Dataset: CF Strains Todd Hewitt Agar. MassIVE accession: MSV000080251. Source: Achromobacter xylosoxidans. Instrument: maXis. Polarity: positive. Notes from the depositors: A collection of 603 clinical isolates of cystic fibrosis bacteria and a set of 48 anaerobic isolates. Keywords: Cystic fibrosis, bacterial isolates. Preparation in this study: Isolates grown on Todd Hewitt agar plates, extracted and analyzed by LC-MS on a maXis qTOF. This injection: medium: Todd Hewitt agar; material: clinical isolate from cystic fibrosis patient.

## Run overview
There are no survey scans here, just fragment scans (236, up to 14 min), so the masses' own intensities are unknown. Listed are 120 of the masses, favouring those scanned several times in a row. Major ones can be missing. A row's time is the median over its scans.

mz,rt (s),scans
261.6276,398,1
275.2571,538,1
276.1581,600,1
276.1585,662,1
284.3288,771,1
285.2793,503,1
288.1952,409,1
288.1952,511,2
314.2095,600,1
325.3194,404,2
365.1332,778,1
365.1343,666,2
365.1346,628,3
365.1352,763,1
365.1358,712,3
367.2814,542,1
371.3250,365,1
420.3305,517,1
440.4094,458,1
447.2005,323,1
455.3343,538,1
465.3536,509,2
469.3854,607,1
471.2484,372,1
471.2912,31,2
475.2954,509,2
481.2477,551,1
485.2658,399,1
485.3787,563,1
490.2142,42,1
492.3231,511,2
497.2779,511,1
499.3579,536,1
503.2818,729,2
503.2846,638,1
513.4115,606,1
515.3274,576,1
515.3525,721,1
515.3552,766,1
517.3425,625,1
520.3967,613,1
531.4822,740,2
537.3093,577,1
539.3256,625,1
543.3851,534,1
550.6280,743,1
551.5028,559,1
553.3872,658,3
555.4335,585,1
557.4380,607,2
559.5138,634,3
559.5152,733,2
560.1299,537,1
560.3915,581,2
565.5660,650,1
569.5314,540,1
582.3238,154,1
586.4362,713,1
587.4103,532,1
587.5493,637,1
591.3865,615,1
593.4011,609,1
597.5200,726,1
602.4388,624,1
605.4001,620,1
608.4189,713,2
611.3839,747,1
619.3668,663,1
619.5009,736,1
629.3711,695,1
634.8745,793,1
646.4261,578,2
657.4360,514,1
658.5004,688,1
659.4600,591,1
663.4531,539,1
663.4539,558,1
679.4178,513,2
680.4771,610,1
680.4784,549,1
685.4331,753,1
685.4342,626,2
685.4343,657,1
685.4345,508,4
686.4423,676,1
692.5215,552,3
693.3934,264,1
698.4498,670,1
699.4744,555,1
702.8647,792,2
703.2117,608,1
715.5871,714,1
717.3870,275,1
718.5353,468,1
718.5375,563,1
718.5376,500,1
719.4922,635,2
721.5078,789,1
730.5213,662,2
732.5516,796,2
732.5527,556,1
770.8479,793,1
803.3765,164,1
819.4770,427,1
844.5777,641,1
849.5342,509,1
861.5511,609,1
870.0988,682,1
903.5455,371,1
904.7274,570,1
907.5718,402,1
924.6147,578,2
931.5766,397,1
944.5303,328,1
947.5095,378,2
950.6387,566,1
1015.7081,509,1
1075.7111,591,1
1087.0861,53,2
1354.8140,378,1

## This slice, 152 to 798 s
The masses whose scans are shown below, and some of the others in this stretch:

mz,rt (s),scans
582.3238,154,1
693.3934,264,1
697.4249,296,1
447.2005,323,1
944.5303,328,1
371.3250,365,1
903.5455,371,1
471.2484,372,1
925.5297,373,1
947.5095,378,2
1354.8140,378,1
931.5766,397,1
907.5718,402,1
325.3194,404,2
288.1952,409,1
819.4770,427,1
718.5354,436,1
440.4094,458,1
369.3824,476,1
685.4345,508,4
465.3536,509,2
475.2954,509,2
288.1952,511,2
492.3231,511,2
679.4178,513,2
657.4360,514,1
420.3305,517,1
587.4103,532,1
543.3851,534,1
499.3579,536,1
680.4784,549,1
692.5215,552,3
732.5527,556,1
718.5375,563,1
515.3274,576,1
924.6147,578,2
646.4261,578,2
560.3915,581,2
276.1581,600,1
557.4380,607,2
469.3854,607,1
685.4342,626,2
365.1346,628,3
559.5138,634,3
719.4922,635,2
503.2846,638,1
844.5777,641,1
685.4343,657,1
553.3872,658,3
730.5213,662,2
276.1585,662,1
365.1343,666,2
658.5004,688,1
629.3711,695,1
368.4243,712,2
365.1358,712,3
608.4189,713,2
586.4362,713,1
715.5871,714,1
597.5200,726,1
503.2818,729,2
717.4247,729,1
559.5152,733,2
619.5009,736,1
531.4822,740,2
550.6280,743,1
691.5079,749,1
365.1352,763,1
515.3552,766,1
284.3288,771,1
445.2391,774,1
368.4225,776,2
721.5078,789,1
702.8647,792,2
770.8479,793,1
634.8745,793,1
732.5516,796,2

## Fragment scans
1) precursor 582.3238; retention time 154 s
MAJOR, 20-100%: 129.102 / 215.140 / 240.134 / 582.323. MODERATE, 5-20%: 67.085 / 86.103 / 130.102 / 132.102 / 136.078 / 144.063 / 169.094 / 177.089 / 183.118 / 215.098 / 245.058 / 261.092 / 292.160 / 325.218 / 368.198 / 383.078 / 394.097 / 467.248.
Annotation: C26H44N7O8+; most likely C26H43N7O8 as [M+H]+. No structure assigned. A better scan would help confirm this.
Assigned peaks: 129.102 C6H13N2O+ | 132.102 C6H14NO2+ | 215.098 C4H15N4O6+ | 215.140 C10H19N2O3+ | 240.134 C11H18N3O3+ | 292.160 C10H22N5O5+ | 467.248 C22H35N4O7+ loss of C4H9N3O | 582.323 precursor

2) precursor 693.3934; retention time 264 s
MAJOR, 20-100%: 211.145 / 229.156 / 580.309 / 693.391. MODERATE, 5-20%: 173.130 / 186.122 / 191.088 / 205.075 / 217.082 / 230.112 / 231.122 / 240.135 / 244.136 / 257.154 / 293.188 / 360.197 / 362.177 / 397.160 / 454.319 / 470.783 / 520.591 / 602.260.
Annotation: Ion formula probably C35H54N6NaO7+. Another ion of the same compound would help confirm this.
Assigned peaks: 205.075 C14H9N2+ | 244.136 C7H19N5NaO3+ | 693.391 precursor

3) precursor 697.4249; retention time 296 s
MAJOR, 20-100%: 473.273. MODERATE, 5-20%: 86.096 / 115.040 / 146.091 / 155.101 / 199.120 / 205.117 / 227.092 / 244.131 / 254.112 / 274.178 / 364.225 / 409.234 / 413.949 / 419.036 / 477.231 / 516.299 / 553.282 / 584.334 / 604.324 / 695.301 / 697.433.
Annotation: Small ions: 146.091 C5H12N3O2+, 86.096 C5H12N+. No formula scored well. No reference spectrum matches.

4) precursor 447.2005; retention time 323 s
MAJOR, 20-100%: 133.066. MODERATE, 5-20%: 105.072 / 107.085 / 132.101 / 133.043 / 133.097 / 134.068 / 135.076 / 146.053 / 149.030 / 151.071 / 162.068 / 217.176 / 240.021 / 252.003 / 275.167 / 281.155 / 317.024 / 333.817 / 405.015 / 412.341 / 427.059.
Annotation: Ion formula probably C24H31O8+. A better scan would help confirm this.

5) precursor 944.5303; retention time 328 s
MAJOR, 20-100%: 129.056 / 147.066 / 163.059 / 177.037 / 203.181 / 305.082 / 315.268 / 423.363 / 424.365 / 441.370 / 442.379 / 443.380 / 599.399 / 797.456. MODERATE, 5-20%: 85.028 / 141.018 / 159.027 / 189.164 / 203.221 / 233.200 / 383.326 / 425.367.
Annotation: Small ions: 85.028 C4H5O2+. No formula scored well. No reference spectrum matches.

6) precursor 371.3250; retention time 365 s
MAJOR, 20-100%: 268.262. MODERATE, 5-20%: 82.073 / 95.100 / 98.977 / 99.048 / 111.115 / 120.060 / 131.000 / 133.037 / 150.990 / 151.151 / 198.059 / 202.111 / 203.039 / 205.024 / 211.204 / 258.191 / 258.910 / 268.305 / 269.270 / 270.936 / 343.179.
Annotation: The ion is C21H43N2O3+. A better scan would help confirm this.
Assigned peaks: 211.204 C14H27O+ loss of C7H16N2O2 | 268.262 C17H34NO+ loss of C4H9NO2

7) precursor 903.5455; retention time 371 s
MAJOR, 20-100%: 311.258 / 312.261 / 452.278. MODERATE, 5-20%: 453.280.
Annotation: Ion formula probably C42H85N2O14P2+. Likely class: Glycerophospholipids.

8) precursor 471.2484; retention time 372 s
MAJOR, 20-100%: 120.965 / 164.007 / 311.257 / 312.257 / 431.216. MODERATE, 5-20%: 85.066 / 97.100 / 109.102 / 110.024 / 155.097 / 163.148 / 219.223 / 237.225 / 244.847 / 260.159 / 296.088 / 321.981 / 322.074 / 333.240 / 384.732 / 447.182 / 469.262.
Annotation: Small ions: 163.148 C12H19+, 110.024 C5H4NO2+, 109.102 C8H13+, 97.100 C7H13+. No formula scored well. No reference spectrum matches.

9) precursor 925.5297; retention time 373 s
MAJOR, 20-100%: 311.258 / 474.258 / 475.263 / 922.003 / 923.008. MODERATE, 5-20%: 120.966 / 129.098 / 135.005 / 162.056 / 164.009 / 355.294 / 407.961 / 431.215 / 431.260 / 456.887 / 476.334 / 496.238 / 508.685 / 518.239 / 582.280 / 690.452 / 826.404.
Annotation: Ion formula probably C42H84N2NaO14P2+. Another ion of the same compound would help confirm this.
Assigned peaks: 135.005 C5H4NaO3+ | 582.280 C22H50NO12P2+

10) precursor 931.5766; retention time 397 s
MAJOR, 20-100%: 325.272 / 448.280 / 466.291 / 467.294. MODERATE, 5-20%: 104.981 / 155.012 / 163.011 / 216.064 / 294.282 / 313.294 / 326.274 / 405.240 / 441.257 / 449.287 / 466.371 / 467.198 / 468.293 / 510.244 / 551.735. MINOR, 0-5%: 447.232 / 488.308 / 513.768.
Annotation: Ion formula probably C44H89N2O14P2+. Likely class: Glycerophospholipids.
Assigned peaks: 104.981 C2HO5+ | 325.272 C20H37O3+

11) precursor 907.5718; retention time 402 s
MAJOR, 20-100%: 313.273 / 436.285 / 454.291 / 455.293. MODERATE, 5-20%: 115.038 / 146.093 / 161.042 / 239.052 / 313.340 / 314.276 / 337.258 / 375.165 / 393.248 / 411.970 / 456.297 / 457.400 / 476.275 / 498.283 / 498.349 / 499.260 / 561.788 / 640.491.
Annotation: Ion formula probably C42H89N2O14P2+. A better scan would help confirm this.
Assigned peaks: 115.038 C5H7O3+ | 239.052 C6H11N2O8+ | 499.260 C22H45O8P2+ | 640.491 C33H71NO8P+

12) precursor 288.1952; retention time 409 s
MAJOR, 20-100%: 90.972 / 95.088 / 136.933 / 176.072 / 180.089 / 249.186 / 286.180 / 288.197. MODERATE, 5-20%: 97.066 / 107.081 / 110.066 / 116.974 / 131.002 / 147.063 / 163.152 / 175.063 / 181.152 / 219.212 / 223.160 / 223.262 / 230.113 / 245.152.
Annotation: Ion formula probably C18H26NO2+. Some main peaks are unassigned, so the spectrum may be mixed.

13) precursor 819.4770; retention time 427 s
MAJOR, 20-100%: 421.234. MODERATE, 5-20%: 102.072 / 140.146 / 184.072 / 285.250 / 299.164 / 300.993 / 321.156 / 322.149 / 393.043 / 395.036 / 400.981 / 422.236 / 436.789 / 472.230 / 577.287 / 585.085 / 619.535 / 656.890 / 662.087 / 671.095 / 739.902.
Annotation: [2M+Na]+ of C18H39O7P; probably Tri(butoxyethyl)phosphate, CCCCOCCOP(=O)(OCCOCCCC)OCCOCCCC or a near isomer. Another ion of the same compound would help confirm this.

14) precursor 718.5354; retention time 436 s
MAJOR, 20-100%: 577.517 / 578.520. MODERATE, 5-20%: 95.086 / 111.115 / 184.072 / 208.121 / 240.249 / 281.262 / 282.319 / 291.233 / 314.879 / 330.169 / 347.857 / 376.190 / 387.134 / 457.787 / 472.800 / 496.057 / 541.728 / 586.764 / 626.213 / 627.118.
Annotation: The ion is C39H77NO8P+.

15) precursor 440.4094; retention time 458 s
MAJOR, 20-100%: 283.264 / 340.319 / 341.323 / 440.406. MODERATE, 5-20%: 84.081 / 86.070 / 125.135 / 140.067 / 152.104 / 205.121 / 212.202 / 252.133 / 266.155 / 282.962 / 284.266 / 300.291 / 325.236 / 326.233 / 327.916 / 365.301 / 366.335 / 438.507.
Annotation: Ion formula probably C27H54NO3+.
Assigned peaks: 84.081 C5H10N+ | 212.202 C13H26NO+ | 283.264 C18H35O2+ loss of C9H19NO | 300.291 C18H38NO2+ loss of C9H16O | 340.319 C21H42NO2+ loss of C6H12O | 366.335 C23H44NO2+ loss of C4H10O | 440.406 precursor

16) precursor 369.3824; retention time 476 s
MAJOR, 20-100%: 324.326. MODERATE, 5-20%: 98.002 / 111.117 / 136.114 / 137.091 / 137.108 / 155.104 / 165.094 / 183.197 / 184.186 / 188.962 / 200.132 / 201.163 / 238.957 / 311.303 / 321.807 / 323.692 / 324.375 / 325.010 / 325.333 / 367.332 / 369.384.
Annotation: C23H49N2O+; most likely C23H48N2O as [M+H]+. No structure assigned. A better scan would help confirm this.
Candidates for C23H48N2O [M+H]+, with the chance of each: Stearamidopropyl dimethylamine, CCCCCCCCCCCCCCCCCC(=O)NCCCN(C)C, p=0.33 | N-[3-(dimethylamino)propyl]-16-methylheptadecanamide, CC(C)CCCCCCCCCCCCCCC(=O)NCCCN(C)C, p=0.10 | something else, p=0.57
Assigned peaks: 111.117 C8H15+ | 311.303 C19H39N2O+ loss of C4H10 | 324.326 C21H42NO+ loss of C2H7N | 369.384 precursor

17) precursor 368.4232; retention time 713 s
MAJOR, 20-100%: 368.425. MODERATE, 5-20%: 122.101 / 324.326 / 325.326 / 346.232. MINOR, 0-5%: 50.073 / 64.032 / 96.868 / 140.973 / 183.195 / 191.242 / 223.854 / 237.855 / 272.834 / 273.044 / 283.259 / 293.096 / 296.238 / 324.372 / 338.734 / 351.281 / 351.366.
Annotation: Ion formula probably C25H54N+. A better scan would help confirm this.

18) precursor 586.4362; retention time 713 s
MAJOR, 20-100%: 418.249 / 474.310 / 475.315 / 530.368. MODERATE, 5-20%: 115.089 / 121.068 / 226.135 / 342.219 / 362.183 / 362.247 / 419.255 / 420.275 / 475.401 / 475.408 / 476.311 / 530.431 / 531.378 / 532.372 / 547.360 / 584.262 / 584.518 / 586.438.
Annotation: C36H61NO3P+; most likely C36H60NO3P as [M+H]+. No structure assigned. A better scan would help confirm this.
Assigned peaks: 342.219 C18H33NO3P+ | 418.249 C24H37NO3P+ loss of C12H24 | 474.310 C28H45NO3P+ loss of C8H16 | 586.438 precursor

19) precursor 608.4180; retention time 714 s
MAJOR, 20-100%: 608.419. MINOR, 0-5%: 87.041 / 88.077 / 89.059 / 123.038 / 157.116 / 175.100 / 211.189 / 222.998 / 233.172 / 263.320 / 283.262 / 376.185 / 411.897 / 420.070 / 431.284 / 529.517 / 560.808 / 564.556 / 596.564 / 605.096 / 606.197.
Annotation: Comes out with scan 18, and together they fit one molecule, C36H60NO3P, as [M+H]+ there and [M+Na]+ here. That would make the ion C36H60NNaO3P+.

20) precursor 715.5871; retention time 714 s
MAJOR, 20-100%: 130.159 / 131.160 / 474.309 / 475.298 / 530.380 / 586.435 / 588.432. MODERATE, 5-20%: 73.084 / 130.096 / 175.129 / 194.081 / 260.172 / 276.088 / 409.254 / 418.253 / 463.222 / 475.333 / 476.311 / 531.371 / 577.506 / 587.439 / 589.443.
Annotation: Small ions: 130.159 C8H20N+. No formula scored well. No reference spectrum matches.

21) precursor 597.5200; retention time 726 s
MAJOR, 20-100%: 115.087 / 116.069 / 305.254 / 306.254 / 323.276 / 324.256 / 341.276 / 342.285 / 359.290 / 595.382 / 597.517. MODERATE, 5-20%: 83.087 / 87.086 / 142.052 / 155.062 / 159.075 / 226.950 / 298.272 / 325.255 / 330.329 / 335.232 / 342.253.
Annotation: Small ions: 116.069 C5H10NO2+, 115.087 C5H11N2O+. No formula scored well. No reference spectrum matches.

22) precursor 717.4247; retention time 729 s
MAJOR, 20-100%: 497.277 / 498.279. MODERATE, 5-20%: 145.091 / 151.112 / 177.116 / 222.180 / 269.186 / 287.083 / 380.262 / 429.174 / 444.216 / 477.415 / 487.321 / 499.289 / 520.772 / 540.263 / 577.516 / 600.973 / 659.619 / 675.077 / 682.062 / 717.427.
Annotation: Small ions: 151.112 C10H15O+. No formula scored well. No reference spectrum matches.

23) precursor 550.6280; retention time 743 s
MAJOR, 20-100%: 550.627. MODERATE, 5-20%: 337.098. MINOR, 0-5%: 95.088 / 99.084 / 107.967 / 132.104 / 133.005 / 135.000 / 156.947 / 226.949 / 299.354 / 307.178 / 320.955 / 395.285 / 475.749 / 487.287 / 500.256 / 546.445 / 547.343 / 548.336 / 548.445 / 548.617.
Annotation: Ion formula probably C38H80N+.

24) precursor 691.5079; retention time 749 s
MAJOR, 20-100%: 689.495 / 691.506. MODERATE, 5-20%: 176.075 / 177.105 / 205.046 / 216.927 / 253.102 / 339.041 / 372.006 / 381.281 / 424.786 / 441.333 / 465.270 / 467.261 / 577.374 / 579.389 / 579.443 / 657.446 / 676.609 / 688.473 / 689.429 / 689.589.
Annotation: Ion formula probably C39H72NaO8+. Another ion of the same compound would help confirm this.

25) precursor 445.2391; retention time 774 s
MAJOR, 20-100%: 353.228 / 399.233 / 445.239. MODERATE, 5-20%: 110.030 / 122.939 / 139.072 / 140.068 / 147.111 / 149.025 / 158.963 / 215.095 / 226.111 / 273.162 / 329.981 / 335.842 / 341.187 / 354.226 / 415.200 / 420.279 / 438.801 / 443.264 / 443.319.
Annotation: Losses from the precursor: CH2O2 to 399.233. Small ions: 147.111 C6H15N2O2+. No formula scored well. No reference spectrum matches.

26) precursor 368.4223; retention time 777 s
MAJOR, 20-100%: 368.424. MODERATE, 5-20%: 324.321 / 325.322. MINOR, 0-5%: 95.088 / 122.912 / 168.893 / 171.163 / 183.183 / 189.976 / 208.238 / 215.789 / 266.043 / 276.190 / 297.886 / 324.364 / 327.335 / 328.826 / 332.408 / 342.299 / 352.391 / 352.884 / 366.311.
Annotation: Ion formula probably C25H54N+. A better scan would help confirm this.

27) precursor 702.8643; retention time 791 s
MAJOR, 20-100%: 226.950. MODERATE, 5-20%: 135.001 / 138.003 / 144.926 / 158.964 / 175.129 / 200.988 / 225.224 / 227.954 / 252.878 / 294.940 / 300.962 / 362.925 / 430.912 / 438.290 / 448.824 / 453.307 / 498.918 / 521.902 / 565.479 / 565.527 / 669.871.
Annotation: Reads as salt cluster ion. A better scan would help confirm this.

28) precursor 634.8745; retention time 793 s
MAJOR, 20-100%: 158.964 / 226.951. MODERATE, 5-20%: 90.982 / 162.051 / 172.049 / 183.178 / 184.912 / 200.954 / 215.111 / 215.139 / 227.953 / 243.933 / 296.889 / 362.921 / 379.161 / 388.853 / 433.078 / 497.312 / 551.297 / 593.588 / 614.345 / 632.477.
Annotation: Reads as salt cluster ion. A better scan would help confirm this.

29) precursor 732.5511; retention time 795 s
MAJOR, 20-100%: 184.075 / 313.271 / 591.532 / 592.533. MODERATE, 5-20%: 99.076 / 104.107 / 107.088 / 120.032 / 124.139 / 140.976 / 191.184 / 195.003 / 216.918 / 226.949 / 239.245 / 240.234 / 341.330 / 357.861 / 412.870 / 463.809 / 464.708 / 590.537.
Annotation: Ion formula probably C40H79NO8P+.

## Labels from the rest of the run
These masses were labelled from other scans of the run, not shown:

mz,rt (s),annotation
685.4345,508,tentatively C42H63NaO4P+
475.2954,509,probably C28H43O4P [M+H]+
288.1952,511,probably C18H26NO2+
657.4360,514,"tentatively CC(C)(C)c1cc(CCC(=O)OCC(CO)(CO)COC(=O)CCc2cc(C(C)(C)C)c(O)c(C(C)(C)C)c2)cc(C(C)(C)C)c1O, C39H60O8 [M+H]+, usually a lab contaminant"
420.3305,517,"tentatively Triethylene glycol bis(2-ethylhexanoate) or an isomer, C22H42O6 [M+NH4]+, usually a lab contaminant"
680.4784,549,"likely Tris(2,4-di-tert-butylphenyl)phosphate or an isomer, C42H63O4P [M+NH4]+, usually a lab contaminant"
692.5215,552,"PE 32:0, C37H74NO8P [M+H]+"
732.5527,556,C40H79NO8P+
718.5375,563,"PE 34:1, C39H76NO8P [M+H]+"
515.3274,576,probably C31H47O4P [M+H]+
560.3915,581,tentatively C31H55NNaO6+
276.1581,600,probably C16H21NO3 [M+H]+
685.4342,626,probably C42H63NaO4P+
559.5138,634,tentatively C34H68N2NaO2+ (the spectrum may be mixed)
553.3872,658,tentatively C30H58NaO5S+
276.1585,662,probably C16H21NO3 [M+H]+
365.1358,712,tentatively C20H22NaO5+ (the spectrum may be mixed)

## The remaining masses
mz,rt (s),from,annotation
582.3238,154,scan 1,probably C26H43N7O8 [M+H]+
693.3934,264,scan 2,tentatively C35H54N6NaO7+
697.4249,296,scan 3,unknown
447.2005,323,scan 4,tentatively C24H31O8+
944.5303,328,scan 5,unknown
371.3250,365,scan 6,probably C21H43N2O3+
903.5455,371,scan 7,tentatively C42H85N2O14P2+
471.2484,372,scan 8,unknown
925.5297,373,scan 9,tentatively C42H84N2NaO14P2+
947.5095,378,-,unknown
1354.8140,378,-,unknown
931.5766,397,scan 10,tentatively C44H89N2O14P2+
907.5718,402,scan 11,tentatively C42H89N2O14P2+
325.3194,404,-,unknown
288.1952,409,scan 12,tentatively C18H26NO2+ (the spectrum may be mixed)
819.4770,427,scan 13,"likely Tri(butoxyethyl)phosphate or an isomer, C18H39O7P [2M+Na]+, usually a lab contaminant"
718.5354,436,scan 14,probably C39H77NO8P+
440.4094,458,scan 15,tentatively C27H54NO3+
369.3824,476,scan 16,probably C23H48N2O [M+H]+
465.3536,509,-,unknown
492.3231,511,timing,probably [M+NH4]+ of the molecule that gives 475.2954 (C28H43O4P)
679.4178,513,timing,"probably [M+Na]+ of the molecule that gives 657.4360 (C39H60O8), usually a lab contaminant"
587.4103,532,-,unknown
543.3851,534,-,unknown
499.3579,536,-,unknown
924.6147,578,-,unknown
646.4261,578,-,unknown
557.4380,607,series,"probably a PEG-type polymer or detergent, one of a series with steps of C2H4O"
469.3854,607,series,"probably a PEG-type polymer or detergent, one of a series with steps of C2H4O"
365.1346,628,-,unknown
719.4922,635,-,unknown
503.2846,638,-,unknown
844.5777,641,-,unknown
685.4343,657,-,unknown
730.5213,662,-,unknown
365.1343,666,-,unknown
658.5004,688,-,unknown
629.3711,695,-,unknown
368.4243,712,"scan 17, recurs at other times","tentatively C25H54N+ (perhaps background, or a peak's tail)"
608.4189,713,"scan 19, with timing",probably [M+Na]+ of the molecule that gives 586.4362 (C36H60NO3P)
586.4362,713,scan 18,probably C36H60NO3P [M+H]+
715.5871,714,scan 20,unknown
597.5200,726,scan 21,unknown
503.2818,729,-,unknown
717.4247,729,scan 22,unknown
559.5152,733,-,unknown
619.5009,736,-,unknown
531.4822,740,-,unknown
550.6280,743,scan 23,tentatively C38H80N+
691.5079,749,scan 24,tentatively C39H72NaO8+
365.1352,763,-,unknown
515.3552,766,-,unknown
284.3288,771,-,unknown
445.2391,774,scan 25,unknown
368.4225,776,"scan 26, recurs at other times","tentatively C25H54N+ (perhaps background, or a peak's tail)"
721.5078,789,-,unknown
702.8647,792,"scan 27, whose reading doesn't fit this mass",unknown
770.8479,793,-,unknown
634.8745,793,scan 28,probably a salt cluster ion
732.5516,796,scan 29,tentatively C40H79NO8P+

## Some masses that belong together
- At 509 s, 2 masses probably come from one molecule, C28H43O4P: 475.2954 [M+H]+ and 492.3231 [M+NH4]+.
- At 514 s, 2 masses probably come from one molecule, tentatively CC(C)(C)c1cc(CCC(=O)OCC(CO)(CO)COC(=O)CCc2cc(C(C)(C)C)c(O)c(C(C)(C)C)c2)cc(C(C)(C)C)c1O (C39H60O8), usually a lab contaminant: 657.4360 [M+H]+ and 679.4178 [M+Na]+.
- At 713 s, 2 masses probably come from one molecule, C36H60NO3P: 586.4362 [M+H]+ and 608.4189 [M+Na]+.